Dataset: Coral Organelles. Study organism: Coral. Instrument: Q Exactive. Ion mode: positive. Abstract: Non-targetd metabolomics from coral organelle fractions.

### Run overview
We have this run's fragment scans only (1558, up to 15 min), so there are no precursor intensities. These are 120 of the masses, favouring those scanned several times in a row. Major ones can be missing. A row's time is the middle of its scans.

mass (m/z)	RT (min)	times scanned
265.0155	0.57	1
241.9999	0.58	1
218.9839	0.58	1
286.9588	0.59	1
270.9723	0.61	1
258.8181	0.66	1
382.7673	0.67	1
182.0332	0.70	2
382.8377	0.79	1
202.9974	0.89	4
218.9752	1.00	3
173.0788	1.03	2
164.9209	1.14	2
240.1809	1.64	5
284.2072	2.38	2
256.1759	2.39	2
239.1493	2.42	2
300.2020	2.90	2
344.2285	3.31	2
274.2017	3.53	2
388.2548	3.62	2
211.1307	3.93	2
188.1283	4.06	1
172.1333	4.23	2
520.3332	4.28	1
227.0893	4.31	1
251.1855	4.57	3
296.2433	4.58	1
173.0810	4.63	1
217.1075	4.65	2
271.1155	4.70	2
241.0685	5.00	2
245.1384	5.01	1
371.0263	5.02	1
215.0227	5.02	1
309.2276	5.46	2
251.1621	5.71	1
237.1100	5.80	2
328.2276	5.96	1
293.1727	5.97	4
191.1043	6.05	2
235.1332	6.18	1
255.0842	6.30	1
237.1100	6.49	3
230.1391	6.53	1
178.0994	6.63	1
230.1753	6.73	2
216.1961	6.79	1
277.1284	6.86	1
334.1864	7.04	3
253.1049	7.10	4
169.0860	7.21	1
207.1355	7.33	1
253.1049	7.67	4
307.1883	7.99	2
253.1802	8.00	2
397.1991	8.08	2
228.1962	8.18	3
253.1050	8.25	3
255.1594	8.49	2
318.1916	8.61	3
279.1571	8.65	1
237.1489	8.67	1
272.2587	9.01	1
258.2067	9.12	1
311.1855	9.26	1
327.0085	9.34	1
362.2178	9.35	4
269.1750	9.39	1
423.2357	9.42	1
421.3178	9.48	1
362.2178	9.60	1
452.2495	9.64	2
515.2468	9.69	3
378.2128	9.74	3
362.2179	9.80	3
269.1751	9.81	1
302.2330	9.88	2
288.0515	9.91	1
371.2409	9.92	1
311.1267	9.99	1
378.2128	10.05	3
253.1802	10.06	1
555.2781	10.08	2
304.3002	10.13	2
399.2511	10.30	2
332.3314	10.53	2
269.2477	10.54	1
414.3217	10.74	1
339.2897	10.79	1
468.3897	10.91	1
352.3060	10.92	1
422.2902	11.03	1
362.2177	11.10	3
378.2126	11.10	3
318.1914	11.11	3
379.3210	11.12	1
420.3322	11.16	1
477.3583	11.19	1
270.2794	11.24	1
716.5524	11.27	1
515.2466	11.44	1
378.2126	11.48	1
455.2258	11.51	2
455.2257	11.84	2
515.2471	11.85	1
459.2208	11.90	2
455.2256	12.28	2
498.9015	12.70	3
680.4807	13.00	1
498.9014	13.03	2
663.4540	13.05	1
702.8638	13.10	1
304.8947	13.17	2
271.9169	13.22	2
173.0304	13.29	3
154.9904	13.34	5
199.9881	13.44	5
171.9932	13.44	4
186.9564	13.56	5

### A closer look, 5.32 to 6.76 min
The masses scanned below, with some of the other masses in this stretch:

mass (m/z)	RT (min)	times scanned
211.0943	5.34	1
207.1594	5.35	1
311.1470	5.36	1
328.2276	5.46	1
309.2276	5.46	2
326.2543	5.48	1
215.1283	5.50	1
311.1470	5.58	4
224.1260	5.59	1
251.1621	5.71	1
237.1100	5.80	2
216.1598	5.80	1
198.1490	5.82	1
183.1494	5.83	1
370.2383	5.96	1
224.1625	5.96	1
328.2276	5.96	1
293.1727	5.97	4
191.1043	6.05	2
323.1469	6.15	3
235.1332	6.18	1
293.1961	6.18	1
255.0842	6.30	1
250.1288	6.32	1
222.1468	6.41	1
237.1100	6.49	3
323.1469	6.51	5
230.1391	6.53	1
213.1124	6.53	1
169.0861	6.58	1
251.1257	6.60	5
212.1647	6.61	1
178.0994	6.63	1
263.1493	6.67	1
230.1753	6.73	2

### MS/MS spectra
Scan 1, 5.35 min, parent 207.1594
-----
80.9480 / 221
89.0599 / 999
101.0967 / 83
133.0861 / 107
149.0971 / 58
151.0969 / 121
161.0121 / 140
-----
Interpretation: [M+H]+ of C10H22O4: Triethylene glycol monobutyl ether, CCCCOCCOCCOCCO. Likely class: Organooxygen compounds.
Chance of each structure for C10H22O4 [M+H]+: Triethylene glycol monobutyl ether, CCCCOCCOCCOCCO, p=94%; something else, p=6%
Peaks: m/z 151.0969 C6H15O4+ (piece *OCCOCCOCCO); m/z 133.0861 C6H13O3+ (piece *CCOCCOCCO); m/z 101.0967 C6H13O+ (piece *CCOCCCC); m/z 89.0599 C4H9O2+ (piece *CCOCCO)

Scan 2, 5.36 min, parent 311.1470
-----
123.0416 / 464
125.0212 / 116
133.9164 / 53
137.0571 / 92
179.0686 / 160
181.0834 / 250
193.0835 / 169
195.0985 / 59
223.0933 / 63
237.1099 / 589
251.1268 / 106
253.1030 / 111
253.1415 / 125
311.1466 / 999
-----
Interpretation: Likely formula C14H24O6 ([M+Na]+, ion C14H24NaO6+).
Peaks: m/z 311.1466 C14H24NaO6+ precursor; m/z 253.1415 C12H22NaO4+; m/z 237.1099 C11H18NaO4+; m/z 195.0985 C9H16NaO3+; m/z 193.0835 C9H14NaO3+; m/z 181.0834 C8H14NaO3+; m/z 179.0686 C8H12NaO3+; m/z 137.0571 C6H10NaO2+; m/z 125.0212 C4H6NaO3+

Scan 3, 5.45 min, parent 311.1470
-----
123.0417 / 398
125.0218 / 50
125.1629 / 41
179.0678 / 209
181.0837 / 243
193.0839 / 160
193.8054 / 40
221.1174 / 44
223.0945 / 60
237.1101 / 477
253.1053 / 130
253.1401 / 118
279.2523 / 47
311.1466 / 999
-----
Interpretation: Likely formula C14H24O6 ([M+Na]+, ion C14H24NaO6+).
Peaks: m/z 311.1466 C14H24NaO6+ precursor; m/z 253.1053 C11H18NaO5+; m/z 237.1101 C11H18NaO4+; m/z 223.0945 C10H16NaO4+; m/z 221.1174 C13H17O3+; m/z 193.0839 C9H14NaO3+; m/z 181.0837 C8H14NaO3+; m/z 179.0678 C8H12NaO3+; m/z 125.0218 C4H6NaO3+

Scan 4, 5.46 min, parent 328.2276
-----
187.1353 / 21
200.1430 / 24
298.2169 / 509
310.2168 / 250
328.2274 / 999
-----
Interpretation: The ion is C21H30NO2+.
Peaks: m/z 328.2274 C21H30NO2+ precursor; m/z 310.2168 C21H28NO+; m/z 298.2169 C20H28NO+; m/z 200.1430 C14H18N+

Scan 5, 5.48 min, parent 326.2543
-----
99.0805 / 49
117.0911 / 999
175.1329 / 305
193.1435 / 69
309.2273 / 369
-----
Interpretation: Tentatively PPG (5), CC(O)COC(C)COC(C)COC(C)COC(C)CO or a related isomer (C15H32O6, [M+NH4]+). Likely class: Organooxygen compounds.
Chance of each structure for C15H32O6 [M+NH4]+: PPG (5), CC(O)COC(C)COC(C)COC(C)COC(C)CO, p=33%; OCCCOCCCOCCCOCCCOCCCO, p=22%; CC(O)COCC(C)OCC(C)OCC(C)OCC(C)O (in silico), p=6%; CC(O)COC(C)COCC(C)OCC(C)OCC(C)O, p=4%; CC(O)COCC(C)OC(C)COCC(C)OC(C)CO, p=3%; something else, p=32%
Peaks: m/z 309.2273 C15H33O6+; m/z 193.1435 C9H21O4+; m/z 175.1329 C9H19O3+; m/z 117.0911 C6H13O2+; m/z 99.0805 C6H11O+

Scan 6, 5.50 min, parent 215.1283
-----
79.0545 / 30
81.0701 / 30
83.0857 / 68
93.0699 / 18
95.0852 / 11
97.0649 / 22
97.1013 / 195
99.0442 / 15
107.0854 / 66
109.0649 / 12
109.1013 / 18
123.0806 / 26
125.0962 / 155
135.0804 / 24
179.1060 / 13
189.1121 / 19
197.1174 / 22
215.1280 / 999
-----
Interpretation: [M+H]+ of C11H18O4; best candidate, uncertain: Ethylene azelate, O=C1CCCCCCCC(=O)OCCO1.
Chance of each structure: Ethylene azelate, O=C1CCCCCCCC(=O)OCCO1 as [M+H]+, p=51%; 9-(2-hydroxyethoxy)-9-oxononanoic acid, O=C(O)CCCCCCCC(=O)OCCO as [M+H-H2O]+ (in silico), p=5%; something else, p=44%
Peaks: m/z 215.1280 C11H19O4+ precursor; m/z 197.1174 C11H17O3+; m/z 189.1121 C9H17O4+; m/z 179.1060 C11H15O2+; m/z 135.0804 C9H11O+; m/z 125.0962 C8H13O+; m/z 109.1013 C8H13+; m/z 109.0649 C7H9O+; m/z 107.0854 C8H11+; m/z 99.0442 C5H7O2+; m/z 97.1013 C7H13+; m/z 97.0649 C6H9O+; m/z 95.0852 C7H11+; m/z 93.0699 C7H9+; m/z 83.0857 C6H11+; m/z 81.0701 C6H9+; m/z 79.0545 C6H7+

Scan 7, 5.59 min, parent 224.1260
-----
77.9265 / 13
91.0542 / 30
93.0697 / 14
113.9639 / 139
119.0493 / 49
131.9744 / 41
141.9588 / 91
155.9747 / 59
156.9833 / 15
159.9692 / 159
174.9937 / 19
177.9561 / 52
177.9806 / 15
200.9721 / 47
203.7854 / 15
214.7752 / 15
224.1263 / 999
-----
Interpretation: Reads as inorganic or metal-containing ion.

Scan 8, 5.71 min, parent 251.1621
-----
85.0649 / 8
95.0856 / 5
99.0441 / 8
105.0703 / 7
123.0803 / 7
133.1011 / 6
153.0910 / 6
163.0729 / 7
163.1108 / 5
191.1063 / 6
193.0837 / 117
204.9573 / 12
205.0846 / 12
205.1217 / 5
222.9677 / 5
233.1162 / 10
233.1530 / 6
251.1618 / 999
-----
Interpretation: The ion is C13H24NaO3+.
Peaks: m/z 251.1618 C13H24NaO3+ precursor; m/z 193.0837 C9H14NaO3+; m/z 163.0729 C8H12NaO2+; m/z 153.0910 C9H13O2+; m/z 133.1011 C10H13+; m/z 105.0703 C8H9+; m/z 99.0441 C5H7O2+; m/z 95.0856 C7H11+; m/z 85.0649 C5H9O+

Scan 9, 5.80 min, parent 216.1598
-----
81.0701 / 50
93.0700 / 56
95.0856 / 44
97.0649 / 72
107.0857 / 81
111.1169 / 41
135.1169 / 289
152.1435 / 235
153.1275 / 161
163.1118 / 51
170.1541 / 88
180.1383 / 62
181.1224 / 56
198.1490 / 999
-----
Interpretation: Likely formula C11H21NO3 ([M+H]+, ion C11H22NO3+).
Chance of each structure for C11H21NO3 [M+H]+: 11-amino-11-oxoundecanoic acid, NC(=O)CCCCCCCCCC(=O)O (in silico), p=19%; 11-amino-2-oxoundecanoic acid, NCCCCCCCCCC(=O)C(=O)O, p=3%; something else, p=78%
Peaks: m/z 198.1490 C11H20NO2+; m/z 181.1224 C11H17O2+; m/z 180.1383 C11H18NO+; m/z 170.1541 C10H20NO+; m/z 163.1118 C11H15O+; m/z 153.1275 C10H17O+; m/z 152.1435 C10H18N+; m/z 135.1169 C10H15+; m/z 111.1169 C8H15+; m/z 107.0857 C8H11+; m/z 97.0649 C6H9O+; m/z 95.0856 C7H11+; m/z 93.0700 C7H9+; m/z 81.0701 C6H9+

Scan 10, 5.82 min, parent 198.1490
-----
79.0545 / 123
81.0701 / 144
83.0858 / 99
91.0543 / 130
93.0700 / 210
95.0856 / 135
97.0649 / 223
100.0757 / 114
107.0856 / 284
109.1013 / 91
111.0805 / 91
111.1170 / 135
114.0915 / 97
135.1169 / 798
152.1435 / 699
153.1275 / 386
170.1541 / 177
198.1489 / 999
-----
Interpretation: Comes out with scan 9, and the two masses fit one molecule, C11H21NO3, as [M+H]+ there and [M+H-H2O]+ here. The ion is then C11H20NO2+.
Peaks: m/z 198.1489 C11H20NO2+ precursor; m/z 170.1541 C10H20NO+; m/z 153.1275 C10H17O+; m/z 152.1435 C10H18N+; m/z 135.1169 C10H15+; m/z 114.0915 C6H12NO+; m/z 111.1170 C8H15+; m/z 111.0805 C7H11O+; m/z 109.1013 C8H13+; m/z 107.0856 C8H11+; m/z 100.0757 C5H10NO+; m/z 97.0649 C6H9O+; m/z 95.0856 C7H11+; m/z 93.0700 C7H9+; m/z 91.0543 C7H7+; m/z 83.0858 C6H11+; m/z 81.0701 C6H9+; m/z 79.0545 C6H7+

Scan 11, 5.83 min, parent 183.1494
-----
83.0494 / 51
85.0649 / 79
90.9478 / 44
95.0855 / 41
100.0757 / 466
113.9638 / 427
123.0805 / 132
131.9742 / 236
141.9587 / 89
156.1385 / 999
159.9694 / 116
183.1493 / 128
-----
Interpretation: Likely formula C10H18N2O ([M+H]+, ion C10H19N2O+).
Peaks: m/z 183.1493 C10H19N2O+ precursor; m/z 156.1385 C9H18NO+; m/z 100.0757 C5H10NO+; m/z 95.0855 C7H11+; m/z 85.0649 C5H9O+; m/z 83.0494 C5H7O+

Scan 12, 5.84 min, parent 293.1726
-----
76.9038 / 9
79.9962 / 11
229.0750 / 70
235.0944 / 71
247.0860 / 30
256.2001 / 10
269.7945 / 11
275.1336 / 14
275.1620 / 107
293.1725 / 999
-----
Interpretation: Likely formula C15H26O4 ([M+Na]+, ion C15H26NaO4+).
Peaks: m/z 293.1725 C15H26NaO4+ precursor; m/z 275.1620 C15H24NaO3+; m/z 235.0944 C11H16NaO4+

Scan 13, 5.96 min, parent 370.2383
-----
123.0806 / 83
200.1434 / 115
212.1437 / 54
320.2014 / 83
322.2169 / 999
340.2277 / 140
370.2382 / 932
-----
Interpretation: Tentative composition C23H32NO3+.
Peaks: m/z 370.2382 C23H32NO3+ precursor; m/z 340.2277 C22H30NO2+; m/z 322.2169 C22H28NO+; m/z 320.2014 C22H26NO+; m/z 212.1437 C15H18N+; m/z 200.1434 C14H18N+

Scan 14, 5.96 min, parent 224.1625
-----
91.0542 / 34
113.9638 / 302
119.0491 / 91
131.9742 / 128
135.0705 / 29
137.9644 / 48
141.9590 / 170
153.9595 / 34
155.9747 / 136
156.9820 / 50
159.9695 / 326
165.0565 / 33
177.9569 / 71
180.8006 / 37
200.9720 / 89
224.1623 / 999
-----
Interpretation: Reads as inorganic or metal-containing ion.

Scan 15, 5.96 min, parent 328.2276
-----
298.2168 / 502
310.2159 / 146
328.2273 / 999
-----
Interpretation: The ion is C21H30NO2+.
Peaks: m/z 328.2273 C21H30NO2+ precursor; m/z 310.2159 C21H28NO+; m/z 298.2168 C20H28NO+

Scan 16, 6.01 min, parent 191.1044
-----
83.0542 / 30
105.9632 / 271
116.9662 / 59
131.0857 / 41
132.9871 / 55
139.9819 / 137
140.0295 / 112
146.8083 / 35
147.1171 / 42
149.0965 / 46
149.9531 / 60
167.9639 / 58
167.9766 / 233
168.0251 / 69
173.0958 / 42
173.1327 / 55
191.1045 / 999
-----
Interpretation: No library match. No confident formula. Low-mass fragments fit 149.0965 C10H13O+.

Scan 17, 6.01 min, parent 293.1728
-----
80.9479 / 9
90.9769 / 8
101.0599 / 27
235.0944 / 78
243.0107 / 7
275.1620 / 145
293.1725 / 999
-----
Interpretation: The ion is C15H26NaO4+.
Peaks: m/z 293.1725 C15H26NaO4+ precursor; m/z 275.1620 C15H24NaO3+; m/z 235.0944 C11H16NaO4+; m/z 101.0599 C5H9O2+

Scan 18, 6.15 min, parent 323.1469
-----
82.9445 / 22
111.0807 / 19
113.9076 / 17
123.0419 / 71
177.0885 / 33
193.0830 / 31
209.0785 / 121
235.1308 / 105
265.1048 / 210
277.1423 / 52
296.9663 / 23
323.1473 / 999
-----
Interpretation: Likely formula C15H24O6 ([M+Na]+, ion C15H24NaO6+).
Peaks: m/z 323.1473 C15H24NaO6+ precursor; m/z 277.1423 C14H22NaO4+; m/z 265.1048 C12H18NaO5+; m/z 235.1308 C12H20NaO3+; m/z 209.0785 C9H14NaO4+; m/z 193.0830 C9H14NaO3+; m/z 177.0885 C9H14NaO2+; m/z 111.0807 C7H11O+

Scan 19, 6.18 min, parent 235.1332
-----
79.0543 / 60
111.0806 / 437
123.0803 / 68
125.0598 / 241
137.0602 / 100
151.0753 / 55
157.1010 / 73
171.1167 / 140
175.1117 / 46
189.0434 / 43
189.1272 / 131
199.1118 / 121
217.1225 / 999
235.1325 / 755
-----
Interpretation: The ion is C14H19O3+.
Peaks: m/z 235.1325 C14H19O3+ precursor; m/z 217.1225 C14H17O2+; m/z 199.1118 C14H15O+; m/z 189.1272 C13H17O+; m/z 175.1117 C12H15O+; m/z 171.1167 C13H15+; m/z 157.1010 C12H13+; m/z 151.0753 C9H11O2+; m/z 137.0602 C8H9O2+; m/z 125.0598 C7H9O2+; m/z 111.0806 C7H11O+; m/z 79.0543 C6H7+

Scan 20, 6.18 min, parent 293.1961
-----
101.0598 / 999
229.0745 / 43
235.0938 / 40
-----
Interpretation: Likely formula C14H28O6 ([M+H]+, ion C14H29O6+).
Peaks: m/z 101.0598 C5H9O2+

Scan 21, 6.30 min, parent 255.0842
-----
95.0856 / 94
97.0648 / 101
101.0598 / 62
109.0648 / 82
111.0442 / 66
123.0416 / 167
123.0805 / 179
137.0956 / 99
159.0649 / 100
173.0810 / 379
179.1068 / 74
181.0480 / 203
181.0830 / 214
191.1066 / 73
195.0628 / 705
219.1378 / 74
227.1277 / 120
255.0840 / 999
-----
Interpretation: Likely formula C10H16O6 ([M+Na]+, ion C10H16NaO6+).
Chance of each structure for C10H16O6 [M+Na]+: 1,3-diacetyloxypropan-2-yl propanoate, CCC(=O)OC(COC(C)=O)COC(C)=O, p=20%; Glycerol 1-propanoate diacetate, CCC(=O)OCC(COC(C)=O)OC(C)=O, p=9%; something else, p=71%
Peaks: m/z 255.0840 C10H16NaO6+ precursor; m/z 195.0628 C8H12NaO4+; m/z 181.0830 C8H14NaO3+; m/z 181.0480 C7H10NaO4+; m/z 173.0810 C8H13O4+; m/z 159.0649 C7H11O4+; m/z 137.0956 C9H13O+; m/z 111.0442 C6H7O2+; m/z 109.0648 C7H9O+; m/z 101.0598 C5H9O2+; m/z 97.0648 C6H9O+; m/z 95.0856 C7H11+

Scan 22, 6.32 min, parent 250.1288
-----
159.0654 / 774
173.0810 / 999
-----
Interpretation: Comes out with scan 21, and the two masses fit one molecule, C10H16O6, as [M+Na]+ there and [M+NH4]+ here. That would make the ion C10H20NO6+.
Chance of each structure for C10H16O6 [M+NH4]+: 1,3-diacetyloxypropan-2-yl propanoate, CCC(=O)OC(COC(C)=O)COC(C)=O, p=8%; Glycerol 1-propanoate diacetate, CCC(=O)OCC(COC(C)=O)OC(C)=O, p=7%; something else, p=85%
Peaks: m/z 173.0810 C8H13O4+; m/z 159.0654 C7H11O4+

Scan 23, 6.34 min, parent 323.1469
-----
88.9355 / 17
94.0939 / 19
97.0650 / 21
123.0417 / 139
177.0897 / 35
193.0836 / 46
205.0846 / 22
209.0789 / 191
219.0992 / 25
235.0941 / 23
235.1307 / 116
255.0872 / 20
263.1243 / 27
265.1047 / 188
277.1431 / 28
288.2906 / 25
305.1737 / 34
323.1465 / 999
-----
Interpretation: Likely formula C15H24O6 ([M+Na]+, ion C15H24NaO6+).
Peaks: m/z 323.1465 C15H24NaO6+ precursor; m/z 265.1047 C12H18NaO5+; m/z 235.1307 C12H20NaO3+; m/z 235.0941 C11H16NaO4+; m/z 219.0992 C11H16NaO3+; m/z 209.0789 C9H14NaO4+; m/z 205.0846 C10H14NaO3+; m/z 193.0836 C9H14NaO3+; m/z 177.0897 C9H14NaO2+; m/z 97.0650 C6H9O+

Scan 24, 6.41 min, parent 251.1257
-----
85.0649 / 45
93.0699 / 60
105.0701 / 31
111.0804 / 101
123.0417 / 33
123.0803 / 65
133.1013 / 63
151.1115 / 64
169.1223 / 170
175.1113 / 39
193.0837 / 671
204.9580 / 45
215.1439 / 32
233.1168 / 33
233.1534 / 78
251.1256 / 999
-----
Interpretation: Likely formula C12H20O4 ([M+Na]+, ion C12H20NaO4+).
Peaks: m/z 251.1256 C12H20NaO4+ precursor; m/z 193.0837 C9H14NaO3+; m/z 175.1113 C12H15O+; m/z 169.1223 C10H17O2+; m/z 151.1115 C10H15O+; m/z 133.1013 C10H13+; m/z 111.0804 C7H11O+; m/z 105.0701 C8H9+; m/z 93.0699 C7H9+; m/z 85.0649 C5H9O+

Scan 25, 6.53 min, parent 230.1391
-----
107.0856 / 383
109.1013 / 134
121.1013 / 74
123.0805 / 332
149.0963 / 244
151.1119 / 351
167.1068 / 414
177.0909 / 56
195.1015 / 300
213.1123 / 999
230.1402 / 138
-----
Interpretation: The ion is C11H20NO4+.
Peaks: m/z 230.1402 C11H20NO4+ precursor; m/z 213.1123 C11H17O4+; m/z 195.1015 C11H15O3+; m/z 177.0909 C11H13O2+; m/z 167.1068 C10H15O2+; m/z 151.1119 C10H15O+; m/z 149.0963 C10H13O+; m/z 121.1013 C9H13+; m/z 109.1013 C8H13+; m/z 107.0856 C8H11+

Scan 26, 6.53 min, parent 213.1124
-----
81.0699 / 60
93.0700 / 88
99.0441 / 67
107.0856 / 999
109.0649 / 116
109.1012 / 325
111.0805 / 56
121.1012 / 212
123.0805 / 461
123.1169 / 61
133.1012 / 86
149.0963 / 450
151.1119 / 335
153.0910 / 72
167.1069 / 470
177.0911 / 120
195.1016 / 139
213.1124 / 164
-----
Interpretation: The ion is C11H17O4+.
Peaks: m/z 213.1124 C11H17O4+ precursor; m/z 195.1016 C11H15O3+; m/z 177.0911 C11H13O2+; m/z 167.1069 C10H15O2+; m/z 153.0910 C9H13O2+; m/z 151.1119 C10H15O+; m/z 149.0963 C10H13O+; m/z 133.1012 C10H13+; m/z 123.1169 C9H15+; m/z 121.1012 C9H13+; m/z 111.0805 C7H11O+; m/z 109.1012 C8H13+; m/z 109.0649 C7H9O+; m/z 107.0856 C8H11+; m/z 99.0441 C5H7O2+; m/z 93.0700 C7H9+; m/z 81.0699 C6H9+

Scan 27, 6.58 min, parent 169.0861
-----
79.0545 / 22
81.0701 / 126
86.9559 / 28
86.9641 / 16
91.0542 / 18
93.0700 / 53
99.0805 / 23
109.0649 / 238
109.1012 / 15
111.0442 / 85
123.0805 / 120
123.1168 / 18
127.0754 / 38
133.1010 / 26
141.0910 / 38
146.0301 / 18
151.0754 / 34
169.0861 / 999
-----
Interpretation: Likely formula C9H12O3 ([M+H]+, ion C9H13O3+).
Chance of each structure for C9H12O3 [M+H]+: 3-methyl-2-(3-oxobutyl)-2H-furan-5-one, CC(=O)CCC1OC(=O)C=C1C, p=21%; 3,5-dimethyl-5-(2-oxopropyl)furan-2-one, CC(=O)CC1(C)C=C(C)C(=O)O1, p=14%; CC(=O)CCC1=C(C)COC1=O (in silico), p=5%; something else, p=60%
Peaks: m/z 169.0861 C9H13O3+ precursor; m/z 151.0754 C9H11O2+; m/z 141.0910 C8H13O2+; m/z 127.0754 C7H11O2+; m/z 111.0442 C6H7O2+; m/z 109.0649 C7H9O+; m/z 99.0805 C6H11O+; m/z 93.0700 C7H9+; m/z 91.0542 C7H7+; m/z 81.0701 C6H9+; m/z 79.0545 C6H7+

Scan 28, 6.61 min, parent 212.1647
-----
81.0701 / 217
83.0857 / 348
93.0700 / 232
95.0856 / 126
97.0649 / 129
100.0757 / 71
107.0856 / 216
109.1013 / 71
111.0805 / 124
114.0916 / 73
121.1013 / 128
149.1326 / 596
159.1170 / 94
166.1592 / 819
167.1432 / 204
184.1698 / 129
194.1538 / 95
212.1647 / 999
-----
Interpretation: The ion is C12H22NO2+.
Peaks: m/z 212.1647 C12H22NO2+ precursor; m/z 194.1538 C12H20NO+; m/z 184.1698 C11H22NO+; m/z 167.1432 C11H19O+; m/z 166.1592 C11H20N+; m/z 159.1170 C12H15+; m/z 149.1326 C11H17+; m/z 121.1013 C9H13+; m/z 114.0916 C6H12NO+; m/z 111.0805 C7H11O+; m/z 109.1013 C8H13+; m/z 107.0856 C8H11+; m/z 100.0757 C5H10NO+; m/z 97.0649 C6H9O+; m/z 95.0856 C7H11+; m/z 93.0700 C7H9+; m/z 83.0857 C6H11+; m/z 81.0701 C6H9+

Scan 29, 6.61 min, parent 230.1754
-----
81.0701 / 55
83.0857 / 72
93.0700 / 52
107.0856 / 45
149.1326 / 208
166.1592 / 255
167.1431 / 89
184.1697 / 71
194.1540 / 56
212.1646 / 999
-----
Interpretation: Likely formula C12H23NO3 ([M+H]+, ion C12H24NO3+). Likely class: Fatty Acyls.
Chance of each structure for C12H23NO3 [M+H]+: 12-amino-12-oxododecanoic acid, NC(=O)CCCCCCCCCCC(=O)O (in silico), p=21%; something else, p=79%
Peaks: m/z 212.1646 C12H22NO2+; m/z 194.1540 C12H20NO+; m/z 184.1697 C11H22NO+; m/z 167.1431 C11H19O+; m/z 166.1592 C11H20N+; m/z 149.1326 C11H17+; m/z 107.0856 C8H11+; m/z 93.0700 C7H9+; m/z 83.0857 C6H11+; m/z 81.0701 C6H9+

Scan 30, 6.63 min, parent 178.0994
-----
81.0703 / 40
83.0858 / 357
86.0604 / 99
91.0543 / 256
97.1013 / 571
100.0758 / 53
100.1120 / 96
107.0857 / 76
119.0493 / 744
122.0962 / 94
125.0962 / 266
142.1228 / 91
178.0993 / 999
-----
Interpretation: [M+H]+ of C8H16ClNO; best candidate, uncertain: 8-chlorooctanamide, NC(=O)CCCCCCCCl.
Chance of each structure for C8H16ClNO [M+H]+: 8-chlorooctanamide, NC(=O)CCCCCCCCl, p=52%; something else, p=48%
Peaks: m/z 178.0993 C8H17ClNO+ precursor; m/z 142.1228 C8H16NO+; m/z 100.1120 C6H14N+; m/z 100.0758 C5H10NO+; m/z 97.1013 C7H13+; m/z 86.0604 C4H8NO+; m/z 83.0858 C6H11+; m/z 81.0703 C6H9+

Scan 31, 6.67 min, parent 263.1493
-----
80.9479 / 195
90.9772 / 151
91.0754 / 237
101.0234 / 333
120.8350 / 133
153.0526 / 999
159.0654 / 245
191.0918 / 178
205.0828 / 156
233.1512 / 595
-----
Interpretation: Tentative composition C12H23O6+. Another ion of the same compound would help confirm this.

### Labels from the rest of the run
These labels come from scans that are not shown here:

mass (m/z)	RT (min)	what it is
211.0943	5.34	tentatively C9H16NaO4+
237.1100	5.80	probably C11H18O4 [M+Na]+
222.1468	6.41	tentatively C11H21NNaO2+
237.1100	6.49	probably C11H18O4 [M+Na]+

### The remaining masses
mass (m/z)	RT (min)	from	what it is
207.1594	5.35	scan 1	Triethylene glycol monobutyl ether, C10H22O4 [M+H]+, usually a lab contaminant
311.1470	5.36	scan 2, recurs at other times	probably C14H24O6 [M+Na]+ (perhaps background, or a peak's tail)
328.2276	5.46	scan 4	C21H30NO2+
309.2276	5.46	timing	probably [M+H]+ of the molecule that gives 326.2543 (tentatively PPG (5) or an isomer), usually a lab contaminant
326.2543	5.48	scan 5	tentatively PPG (5) or an isomer, C15H32O6 [M+NH4]+, usually a lab contaminant
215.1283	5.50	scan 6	tentatively Ethylene azelate, C11H18O4 [M+H]+, usually a lab contaminant
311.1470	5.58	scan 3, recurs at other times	probably C14H24O6 [M+Na]+ (perhaps background, or a peak's tail)
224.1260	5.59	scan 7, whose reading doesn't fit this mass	unknown
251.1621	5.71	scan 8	C13H24NaO3+
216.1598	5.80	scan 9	probably C11H21NO3 [M+H]+
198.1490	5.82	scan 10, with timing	probably [M+H-H2O]+ of the molecule that gives 216.1598 (C11H21NO3)
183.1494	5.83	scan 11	probably C10H18N2O [M+H]+
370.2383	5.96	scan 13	tentatively C23H32NO3+
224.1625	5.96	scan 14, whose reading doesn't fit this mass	unknown
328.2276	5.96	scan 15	C21H30NO2+
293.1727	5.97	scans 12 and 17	probably C15H26O4 [M+Na]+
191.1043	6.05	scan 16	unknown
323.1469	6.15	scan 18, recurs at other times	probably C15H24O6 [M+Na]+ (perhaps background, or a peak's tail)
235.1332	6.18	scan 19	C14H19O3+
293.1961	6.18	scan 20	probably C14H28O6 [M+H]+
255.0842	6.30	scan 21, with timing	probably [M+Na]+ of the molecule that gives 250.1288 (C10H16O6)
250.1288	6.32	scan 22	probably C10H16O6 [M+NH4]+
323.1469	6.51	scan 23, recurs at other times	probably C15H24O6 [M+Na]+ (perhaps background, or a peak's tail)
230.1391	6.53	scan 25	C11H20NO4+
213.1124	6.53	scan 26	C11H17O4+
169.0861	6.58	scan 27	probably C9H12O3 [M+H]+
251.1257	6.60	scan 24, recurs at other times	probably C12H20O4 [M+Na]+ (perhaps background, or a peak's tail)
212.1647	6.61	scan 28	C12H22NO2+
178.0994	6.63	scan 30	tentatively 8-chlorooctanamide, C8H16ClNO [M+H]+
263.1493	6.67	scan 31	tentatively C12H23O6+
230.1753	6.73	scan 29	probably C12H23NO3 [M+H]+

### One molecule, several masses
- At 5.48 min, 2 masses probably come from one molecule, tentatively PPG (5) or an isomer (C15H32O6), usually a lab contaminant: 326.2543 [M+NH4]+ and 309.2276 [M+H]+.
- At 5.80 min, 2 masses probably come from one molecule, C11H21NO3: 216.1598 [M+H]+ and 198.1490 [M+H-H2O]+.
- At 6.32 min, 2 masses probably come from one molecule, C10H16O6: 250.1288 [M+NH4]+ and 255.0842 [M+Na]+.